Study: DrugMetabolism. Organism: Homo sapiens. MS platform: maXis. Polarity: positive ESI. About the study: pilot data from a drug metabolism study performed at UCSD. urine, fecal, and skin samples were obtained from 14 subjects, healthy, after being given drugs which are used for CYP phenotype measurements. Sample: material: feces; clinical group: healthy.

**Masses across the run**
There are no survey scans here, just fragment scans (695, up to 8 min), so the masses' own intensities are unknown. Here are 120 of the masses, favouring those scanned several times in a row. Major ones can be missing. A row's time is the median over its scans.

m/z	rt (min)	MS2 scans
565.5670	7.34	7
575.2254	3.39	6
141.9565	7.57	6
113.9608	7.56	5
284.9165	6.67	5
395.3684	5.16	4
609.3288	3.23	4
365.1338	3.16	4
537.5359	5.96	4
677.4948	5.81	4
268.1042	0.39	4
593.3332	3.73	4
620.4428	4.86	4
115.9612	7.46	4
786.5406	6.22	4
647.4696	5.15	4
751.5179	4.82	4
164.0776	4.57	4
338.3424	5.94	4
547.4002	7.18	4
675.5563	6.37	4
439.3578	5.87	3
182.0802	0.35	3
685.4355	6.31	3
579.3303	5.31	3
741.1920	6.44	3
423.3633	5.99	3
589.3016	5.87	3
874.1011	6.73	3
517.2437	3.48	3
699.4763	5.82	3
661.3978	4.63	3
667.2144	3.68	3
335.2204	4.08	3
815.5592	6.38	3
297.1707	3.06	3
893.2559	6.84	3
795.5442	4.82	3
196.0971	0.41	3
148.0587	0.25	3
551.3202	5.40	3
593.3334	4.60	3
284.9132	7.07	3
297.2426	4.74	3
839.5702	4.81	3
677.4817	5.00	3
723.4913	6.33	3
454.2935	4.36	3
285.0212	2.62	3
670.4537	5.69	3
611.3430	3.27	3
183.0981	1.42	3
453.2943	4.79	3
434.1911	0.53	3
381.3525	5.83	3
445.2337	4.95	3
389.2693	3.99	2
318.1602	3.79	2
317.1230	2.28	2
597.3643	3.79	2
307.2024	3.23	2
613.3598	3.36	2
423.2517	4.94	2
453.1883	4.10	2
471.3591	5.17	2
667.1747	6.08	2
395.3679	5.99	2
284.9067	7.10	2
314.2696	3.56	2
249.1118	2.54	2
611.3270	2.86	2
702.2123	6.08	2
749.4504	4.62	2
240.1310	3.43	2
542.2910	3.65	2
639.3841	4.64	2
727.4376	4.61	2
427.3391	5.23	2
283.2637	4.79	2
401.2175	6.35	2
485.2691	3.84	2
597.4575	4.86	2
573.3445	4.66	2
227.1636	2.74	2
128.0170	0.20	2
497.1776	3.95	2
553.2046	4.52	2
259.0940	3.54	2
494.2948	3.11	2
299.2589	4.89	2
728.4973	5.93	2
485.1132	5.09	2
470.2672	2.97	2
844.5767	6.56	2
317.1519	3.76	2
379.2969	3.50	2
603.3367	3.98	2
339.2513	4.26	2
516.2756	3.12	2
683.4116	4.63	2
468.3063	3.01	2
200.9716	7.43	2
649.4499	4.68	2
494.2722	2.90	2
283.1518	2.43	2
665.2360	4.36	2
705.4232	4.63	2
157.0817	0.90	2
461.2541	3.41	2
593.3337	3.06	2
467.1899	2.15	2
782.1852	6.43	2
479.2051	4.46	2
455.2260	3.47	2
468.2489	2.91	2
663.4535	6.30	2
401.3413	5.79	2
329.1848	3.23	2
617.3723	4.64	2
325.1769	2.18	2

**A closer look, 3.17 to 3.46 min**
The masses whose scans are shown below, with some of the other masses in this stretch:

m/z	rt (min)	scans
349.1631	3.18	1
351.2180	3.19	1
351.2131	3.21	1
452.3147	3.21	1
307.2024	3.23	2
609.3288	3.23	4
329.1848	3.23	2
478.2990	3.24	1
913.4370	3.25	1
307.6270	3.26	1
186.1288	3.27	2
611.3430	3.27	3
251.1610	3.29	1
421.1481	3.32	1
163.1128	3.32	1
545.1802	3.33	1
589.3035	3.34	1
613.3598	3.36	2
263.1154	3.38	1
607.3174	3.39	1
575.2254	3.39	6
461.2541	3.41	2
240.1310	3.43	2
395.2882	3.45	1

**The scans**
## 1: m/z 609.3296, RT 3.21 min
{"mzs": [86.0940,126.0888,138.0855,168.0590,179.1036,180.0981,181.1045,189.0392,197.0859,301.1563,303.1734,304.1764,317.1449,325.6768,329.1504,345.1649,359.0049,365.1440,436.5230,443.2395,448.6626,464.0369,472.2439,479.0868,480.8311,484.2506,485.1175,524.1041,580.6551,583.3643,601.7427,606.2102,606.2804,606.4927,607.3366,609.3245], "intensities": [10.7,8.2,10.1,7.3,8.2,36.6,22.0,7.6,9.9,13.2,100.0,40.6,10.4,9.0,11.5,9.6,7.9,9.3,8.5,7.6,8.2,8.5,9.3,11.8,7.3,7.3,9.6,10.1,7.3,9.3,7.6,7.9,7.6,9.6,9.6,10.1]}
C33H45N4O7+; most likely C33H44N4O7 as [M+H]+. No structure assigned. Class: Tetrapyrroles and derivatives. A better scan would help confirm this.
Peak formulas, by exact mass:
- m/z 138.0855 C3H12N3O3+
- m/z 168.0590 C3H10N3O5+
- m/z 179.1036 C6H15N2O4+
- m/z 180.0981 C5H14N3O4+
- m/z 197.0859 C4H13N4O5+
- m/z 303.1734 C22H23O+
- m/z 484.2506 C31H34NO4+
- m/z 609.3245 precursor
Possible structures for C33H44N4O7 [M+H]+ (probability):
- CCC1=C(C)C(Cc2[nH]c(Cc3[nH]c(CC4NC(=O)C(C)=C4CCO)c(C)c3CCC(=O)O)c(CCC(=O)O)c2C)NC1=O 22%
- CC=C1C(=O)NC(Cc2[nH]c(Cc3[nH]c(=CC4NC(=O)C(C)C4CC)c(=CO)c3CCC(=O)O)c(CCC(=O)O)c2C)C1C 3%
- CCC1C(=O)NC(Cc2[nH]c(Cc3[nH]c(C=C4NC(=O)C(C)C4CC)c(C)c3CCC(=O)O)c(CCC(=O)O)c2C)C1=CO 3%
- not listed 72%

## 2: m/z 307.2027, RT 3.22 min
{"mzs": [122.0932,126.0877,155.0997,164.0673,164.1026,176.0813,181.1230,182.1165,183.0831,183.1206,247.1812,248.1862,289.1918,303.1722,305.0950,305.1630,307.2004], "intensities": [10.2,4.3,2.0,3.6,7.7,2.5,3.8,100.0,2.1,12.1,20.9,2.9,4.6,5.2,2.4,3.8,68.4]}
C17H27N2O3+; most likely C17H26N2O3 as [M+H]+. No structure assigned.
Peak formulas, by exact mass:
- m/z 182.1165 C10H16NO2+
- m/z 247.1812 C15H23N2O+
- m/z 289.1918 C17H25N2O2+

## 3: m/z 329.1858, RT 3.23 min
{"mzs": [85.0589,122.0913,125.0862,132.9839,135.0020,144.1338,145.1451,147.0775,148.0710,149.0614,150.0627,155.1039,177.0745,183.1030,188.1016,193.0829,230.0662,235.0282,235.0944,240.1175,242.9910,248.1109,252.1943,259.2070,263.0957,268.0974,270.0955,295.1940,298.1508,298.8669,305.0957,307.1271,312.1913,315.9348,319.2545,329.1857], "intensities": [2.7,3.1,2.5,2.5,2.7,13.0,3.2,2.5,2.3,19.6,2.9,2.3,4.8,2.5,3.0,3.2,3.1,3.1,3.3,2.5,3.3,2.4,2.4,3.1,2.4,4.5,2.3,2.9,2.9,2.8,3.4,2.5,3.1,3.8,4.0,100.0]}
Appears at about the same time as scan 2, and the two masses fit one molecule, C17H26N2O3, as [M+H]+ there and [M+Na]+ here. That would make the ion C17H26N2NaO3+.

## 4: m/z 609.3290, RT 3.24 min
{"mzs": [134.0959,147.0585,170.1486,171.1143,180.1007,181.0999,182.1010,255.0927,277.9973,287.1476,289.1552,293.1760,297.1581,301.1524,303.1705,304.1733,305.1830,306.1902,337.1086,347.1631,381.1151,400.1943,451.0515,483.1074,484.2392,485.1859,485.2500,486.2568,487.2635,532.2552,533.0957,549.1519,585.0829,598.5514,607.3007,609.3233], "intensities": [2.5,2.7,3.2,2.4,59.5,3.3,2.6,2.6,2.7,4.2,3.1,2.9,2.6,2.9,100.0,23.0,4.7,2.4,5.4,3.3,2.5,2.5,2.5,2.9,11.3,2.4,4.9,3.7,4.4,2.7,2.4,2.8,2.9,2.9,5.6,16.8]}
C33H45N4O7+; most likely C33H44N4O7 as [M+H]+. No structure assigned. A better scan would help confirm this.
Peak formulas, by exact mass:
- m/z 180.1007 C10H14NO2+
- m/z 337.1086 C20H17O5+
- m/z 484.2392 C26H34N3O6+
- m/z 485.2500 C28H37O7+
- m/z 609.3233 precursor
Possible structures for C33H44N4O7 [M+H]+ (probability):
- CCC1=C(C)C(Cc2[nH]c(Cc3[nH]c(CC4NC(=O)C(C)=C4CCO)c(C)c3CCC(=O)O)c(CCC(=O)O)c2C)NC1=O 22%
- CC=C1C(=O)NC(Cc2[nH]c(Cc3[nH]c(=CC4NC(=O)C(C)C4CC)c(=CO)c3CCC(=O)O)c(CCC(=O)O)c2C)C1C 3%
- CCC1C(=O)NC(Cc2[nH]c(Cc3[nH]c(C=C4NC(=O)C(C)C4CC)c(C)c3CCC(=O)O)c(CCC(=O)O)c2C)C1=CO 3%
- not listed 72%

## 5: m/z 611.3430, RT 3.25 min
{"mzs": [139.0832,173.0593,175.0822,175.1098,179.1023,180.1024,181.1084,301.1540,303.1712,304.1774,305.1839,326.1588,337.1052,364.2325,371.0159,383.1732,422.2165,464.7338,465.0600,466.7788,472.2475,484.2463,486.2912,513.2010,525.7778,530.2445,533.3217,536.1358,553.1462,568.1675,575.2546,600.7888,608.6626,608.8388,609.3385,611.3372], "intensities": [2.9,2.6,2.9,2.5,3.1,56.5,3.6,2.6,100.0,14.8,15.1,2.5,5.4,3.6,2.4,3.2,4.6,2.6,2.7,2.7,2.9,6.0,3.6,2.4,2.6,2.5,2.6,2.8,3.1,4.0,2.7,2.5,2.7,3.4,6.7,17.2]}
C33H47N4O7+; most likely C33H46N4O7 as [M+H]+. No structure assigned. A better scan would help confirm this.
Peak formulas, by exact mass:
- m/z 180.1024 C10H14NO2+
- m/z 337.1052 C20H17O5+
- m/z 422.2165 C22H32NO7+
- m/z 611.3372 precursor

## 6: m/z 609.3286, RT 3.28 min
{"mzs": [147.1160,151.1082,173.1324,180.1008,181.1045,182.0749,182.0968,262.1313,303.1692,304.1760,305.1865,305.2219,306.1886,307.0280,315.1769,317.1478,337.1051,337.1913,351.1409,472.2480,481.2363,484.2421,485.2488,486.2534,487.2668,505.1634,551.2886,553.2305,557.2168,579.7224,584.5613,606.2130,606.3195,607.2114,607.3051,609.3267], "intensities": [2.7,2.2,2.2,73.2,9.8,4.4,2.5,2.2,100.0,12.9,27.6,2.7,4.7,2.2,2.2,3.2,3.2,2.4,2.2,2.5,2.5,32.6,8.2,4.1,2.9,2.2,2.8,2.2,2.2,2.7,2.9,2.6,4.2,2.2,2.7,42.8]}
C33H45N4O7+; most likely C33H44N4O7 as [M+H]+. No structure assigned. Class: Tetrapyrroles and derivatives. A better scan would help confirm this.
Peak formulas, by exact mass:
- m/z 180.1008 C10H14NO2+
- m/z 182.0749 C4H12N3O5+
- m/z 303.1692 C17H23N2O3+
- m/z 304.1760 C14H26NO6+
- m/z 485.2488 C28H37O7+
- m/z 609.3267 precursor
Possible structures for C33H44N4O7 [M+H]+ (probability):
- CCC1=C(C)C(Cc2[nH]c(Cc3[nH]c(CC4NC(=O)C(C)=C4CCO)c(C)c3CCC(=O)O)c(CCC(=O)O)c2C)NC1=O 22%
- CC=C1C(=O)NC(Cc2[nH]c(Cc3[nH]c(=CC4NC(=O)C(C)C4CC)c(=CO)c3CCC(=O)O)c(CCC(=O)O)c2C)C1C 3%
- CCC1C(=O)NC(Cc2[nH]c(Cc3[nH]c(C=C4NC(=O)C(C)C4CC)c(C)c3CCC(=O)O)c(CCC(=O)O)c2C)C1=CO 3%
- not listed 72%

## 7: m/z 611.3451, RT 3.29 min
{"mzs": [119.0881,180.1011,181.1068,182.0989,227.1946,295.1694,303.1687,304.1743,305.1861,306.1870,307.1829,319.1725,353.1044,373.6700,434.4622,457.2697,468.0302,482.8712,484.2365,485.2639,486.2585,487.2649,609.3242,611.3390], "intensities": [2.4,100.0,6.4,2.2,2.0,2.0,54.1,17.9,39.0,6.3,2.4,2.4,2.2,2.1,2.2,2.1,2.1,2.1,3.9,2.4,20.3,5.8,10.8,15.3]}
C33H47N4O7+; most likely C33H46N4O7 as [M+H]+. No structure assigned.
Peak formulas, by exact mass:
- m/z 180.1011 C10H14NO2+
- m/z 303.1687 C17H23N2O3+
- m/z 487.2649 C28H39O7+
- m/z 611.3390 precursor

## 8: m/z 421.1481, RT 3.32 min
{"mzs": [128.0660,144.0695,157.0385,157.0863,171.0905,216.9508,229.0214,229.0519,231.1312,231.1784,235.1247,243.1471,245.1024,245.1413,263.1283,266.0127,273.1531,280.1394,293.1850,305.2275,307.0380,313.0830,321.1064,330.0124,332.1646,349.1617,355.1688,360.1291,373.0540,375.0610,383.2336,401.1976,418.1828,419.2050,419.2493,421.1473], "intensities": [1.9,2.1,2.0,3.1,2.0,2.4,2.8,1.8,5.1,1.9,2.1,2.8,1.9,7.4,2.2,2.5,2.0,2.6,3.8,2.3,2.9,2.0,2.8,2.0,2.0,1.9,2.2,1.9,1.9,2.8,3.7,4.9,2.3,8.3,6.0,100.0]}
Ion formula C19H26NaO9+; adduct and structure open. Another ion of the same compound would help confirm this.

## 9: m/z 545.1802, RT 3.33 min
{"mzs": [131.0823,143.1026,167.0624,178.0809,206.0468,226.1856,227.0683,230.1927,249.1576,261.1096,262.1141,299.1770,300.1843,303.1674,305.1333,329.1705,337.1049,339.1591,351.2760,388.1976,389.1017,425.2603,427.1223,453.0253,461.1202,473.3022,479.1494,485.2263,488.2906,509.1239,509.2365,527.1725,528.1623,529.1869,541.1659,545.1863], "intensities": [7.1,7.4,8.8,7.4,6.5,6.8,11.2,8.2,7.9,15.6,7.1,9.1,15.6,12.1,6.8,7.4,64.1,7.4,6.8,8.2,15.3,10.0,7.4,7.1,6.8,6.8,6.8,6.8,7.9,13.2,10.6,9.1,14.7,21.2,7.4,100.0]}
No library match. Ranked ion formulas (unconfirmed): C23H33N2O11S+ 0.22.

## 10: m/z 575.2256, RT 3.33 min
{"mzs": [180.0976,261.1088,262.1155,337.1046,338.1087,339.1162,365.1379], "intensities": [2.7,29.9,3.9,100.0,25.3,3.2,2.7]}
Best ion formula, uncertain: C31H36NaO9+.

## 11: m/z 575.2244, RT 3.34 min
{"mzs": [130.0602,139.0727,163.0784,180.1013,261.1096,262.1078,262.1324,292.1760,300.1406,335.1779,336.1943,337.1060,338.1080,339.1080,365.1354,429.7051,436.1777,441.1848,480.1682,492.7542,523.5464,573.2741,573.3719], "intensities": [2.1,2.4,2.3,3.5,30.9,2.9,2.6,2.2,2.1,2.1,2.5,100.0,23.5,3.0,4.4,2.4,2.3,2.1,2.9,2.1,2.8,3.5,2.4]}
Best ion formula, uncertain: C31H36NaO9+.

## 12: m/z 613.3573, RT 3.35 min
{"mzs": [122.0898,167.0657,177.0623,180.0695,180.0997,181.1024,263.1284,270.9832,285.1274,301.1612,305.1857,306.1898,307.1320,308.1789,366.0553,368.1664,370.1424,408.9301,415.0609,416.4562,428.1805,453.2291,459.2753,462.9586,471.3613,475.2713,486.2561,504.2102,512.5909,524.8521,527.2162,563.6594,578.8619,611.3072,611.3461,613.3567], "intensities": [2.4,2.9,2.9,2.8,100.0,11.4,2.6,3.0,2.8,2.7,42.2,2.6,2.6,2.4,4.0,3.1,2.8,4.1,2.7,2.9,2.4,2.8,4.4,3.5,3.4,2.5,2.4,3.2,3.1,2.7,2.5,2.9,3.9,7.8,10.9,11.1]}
Best ion formula, uncertain: C33H49N4O7+.

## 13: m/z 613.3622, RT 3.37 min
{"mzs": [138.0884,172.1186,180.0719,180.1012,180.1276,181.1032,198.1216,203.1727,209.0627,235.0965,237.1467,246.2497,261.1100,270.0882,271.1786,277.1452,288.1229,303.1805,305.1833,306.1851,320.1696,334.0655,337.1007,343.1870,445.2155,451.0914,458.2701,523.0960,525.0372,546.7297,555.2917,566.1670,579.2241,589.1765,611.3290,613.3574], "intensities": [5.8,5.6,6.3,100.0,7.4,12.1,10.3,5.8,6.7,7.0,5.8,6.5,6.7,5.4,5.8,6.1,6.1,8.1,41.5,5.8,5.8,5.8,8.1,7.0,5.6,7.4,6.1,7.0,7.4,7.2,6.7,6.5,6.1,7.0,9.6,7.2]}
Best ion formula, uncertain: C33H49N4O7+. A better scan would help confirm this.
Peak formulas, by exact mass:
- m/z 138.0884 C3H12N3O3+
- m/z 180.1012 C10H14NO2+
- m/z 198.1216 C9H16N3O2+
- m/z 203.1727 C10H23N2O2+
- m/z 237.1467 C14H21O3+
- m/z 271.1786 C17H23N2O+
- m/z 277.1452 C17H17N4+
- m/z 288.1229 C16H18NO4+
- m/z 320.1696 C14H26NO7+
- m/z 445.2155 C25H33O7+
- m/z 458.2701 C30H36NO3+
- m/z 613.3574 precursor

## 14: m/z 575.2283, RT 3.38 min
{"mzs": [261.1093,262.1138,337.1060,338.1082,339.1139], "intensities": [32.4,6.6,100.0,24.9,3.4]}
Best ion formula, uncertain: C31H36NaO9+.

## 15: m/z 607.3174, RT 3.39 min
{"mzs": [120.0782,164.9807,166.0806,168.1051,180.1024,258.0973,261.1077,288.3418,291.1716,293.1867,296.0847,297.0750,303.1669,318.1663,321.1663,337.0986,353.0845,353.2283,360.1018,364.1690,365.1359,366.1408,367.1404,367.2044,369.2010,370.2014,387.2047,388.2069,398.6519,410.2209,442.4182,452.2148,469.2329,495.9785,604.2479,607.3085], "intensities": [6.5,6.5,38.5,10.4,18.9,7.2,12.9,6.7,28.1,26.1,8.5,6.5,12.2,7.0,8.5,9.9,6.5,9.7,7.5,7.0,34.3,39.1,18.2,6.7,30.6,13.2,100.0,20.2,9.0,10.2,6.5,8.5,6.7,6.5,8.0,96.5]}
Best ion formula, uncertain: C33H43N4O7+. A better scan would help confirm this.
Peak formulas, by exact mass:
- m/z 166.0806 C4H12N3O4+
- m/z 180.1024 C10H14NO2+
- m/z 258.0973 C11H16NO6+
- m/z 261.1077 C10H17N2O6+
- m/z 296.0847 C12H14N3O6+
- m/z 337.0986 C15H17N2O7+
- m/z 353.0845 C17H13N4O5+
- m/z 367.1404 C19H19N4O4+
- m/z 367.2044 C27H27O+
- m/z 410.2209 C27H28N3O+
- m/z 452.2148 C25H30N3O5+
- m/z 607.3085 precursor

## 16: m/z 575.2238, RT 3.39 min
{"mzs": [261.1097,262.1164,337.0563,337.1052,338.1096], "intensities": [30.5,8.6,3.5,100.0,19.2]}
Best ion formula, uncertain: C31H36NaO9+.

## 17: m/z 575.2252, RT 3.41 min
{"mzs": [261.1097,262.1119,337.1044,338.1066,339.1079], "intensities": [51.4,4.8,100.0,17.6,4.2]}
Best ion formula, uncertain: C31H36NaO9+.

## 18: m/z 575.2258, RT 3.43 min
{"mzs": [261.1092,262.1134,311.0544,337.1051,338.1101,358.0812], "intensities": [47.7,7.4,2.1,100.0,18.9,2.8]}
Best ion formula, uncertain: C31H36NaO9+.

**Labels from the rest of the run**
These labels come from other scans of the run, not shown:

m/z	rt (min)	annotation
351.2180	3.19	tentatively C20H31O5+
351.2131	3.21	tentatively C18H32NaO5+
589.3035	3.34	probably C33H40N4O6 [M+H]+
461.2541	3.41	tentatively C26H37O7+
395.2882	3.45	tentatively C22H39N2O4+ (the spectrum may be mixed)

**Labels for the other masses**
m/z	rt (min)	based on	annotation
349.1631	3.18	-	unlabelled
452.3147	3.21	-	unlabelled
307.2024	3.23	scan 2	probably C17H26N2O3 [M+H]+
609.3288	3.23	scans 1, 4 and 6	probably C33H44N4O7 [M+H]+
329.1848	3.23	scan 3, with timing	probably [M+Na]+ of the molecule that gives 307.2024 (C17H26N2O3)
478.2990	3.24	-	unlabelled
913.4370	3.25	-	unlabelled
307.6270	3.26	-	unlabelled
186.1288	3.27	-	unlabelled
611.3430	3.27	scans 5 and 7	probably C33H46N4O7 [M+H]+
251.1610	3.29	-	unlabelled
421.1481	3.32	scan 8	probably C19H26NaO9+
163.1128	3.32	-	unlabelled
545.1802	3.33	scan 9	unlabelled
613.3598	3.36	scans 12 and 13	tentatively C33H49N4O7+
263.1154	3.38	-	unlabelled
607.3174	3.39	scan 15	tentatively C33H43N4O7+
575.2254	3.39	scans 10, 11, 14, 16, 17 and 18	tentatively C31H36NaO9+
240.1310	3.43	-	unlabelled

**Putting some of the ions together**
- At 3.23 min, 2 masses probably come from one molecule, C17H26N2O3: 307.2024 [M+H]+ and 329.1848 [M+Na]+.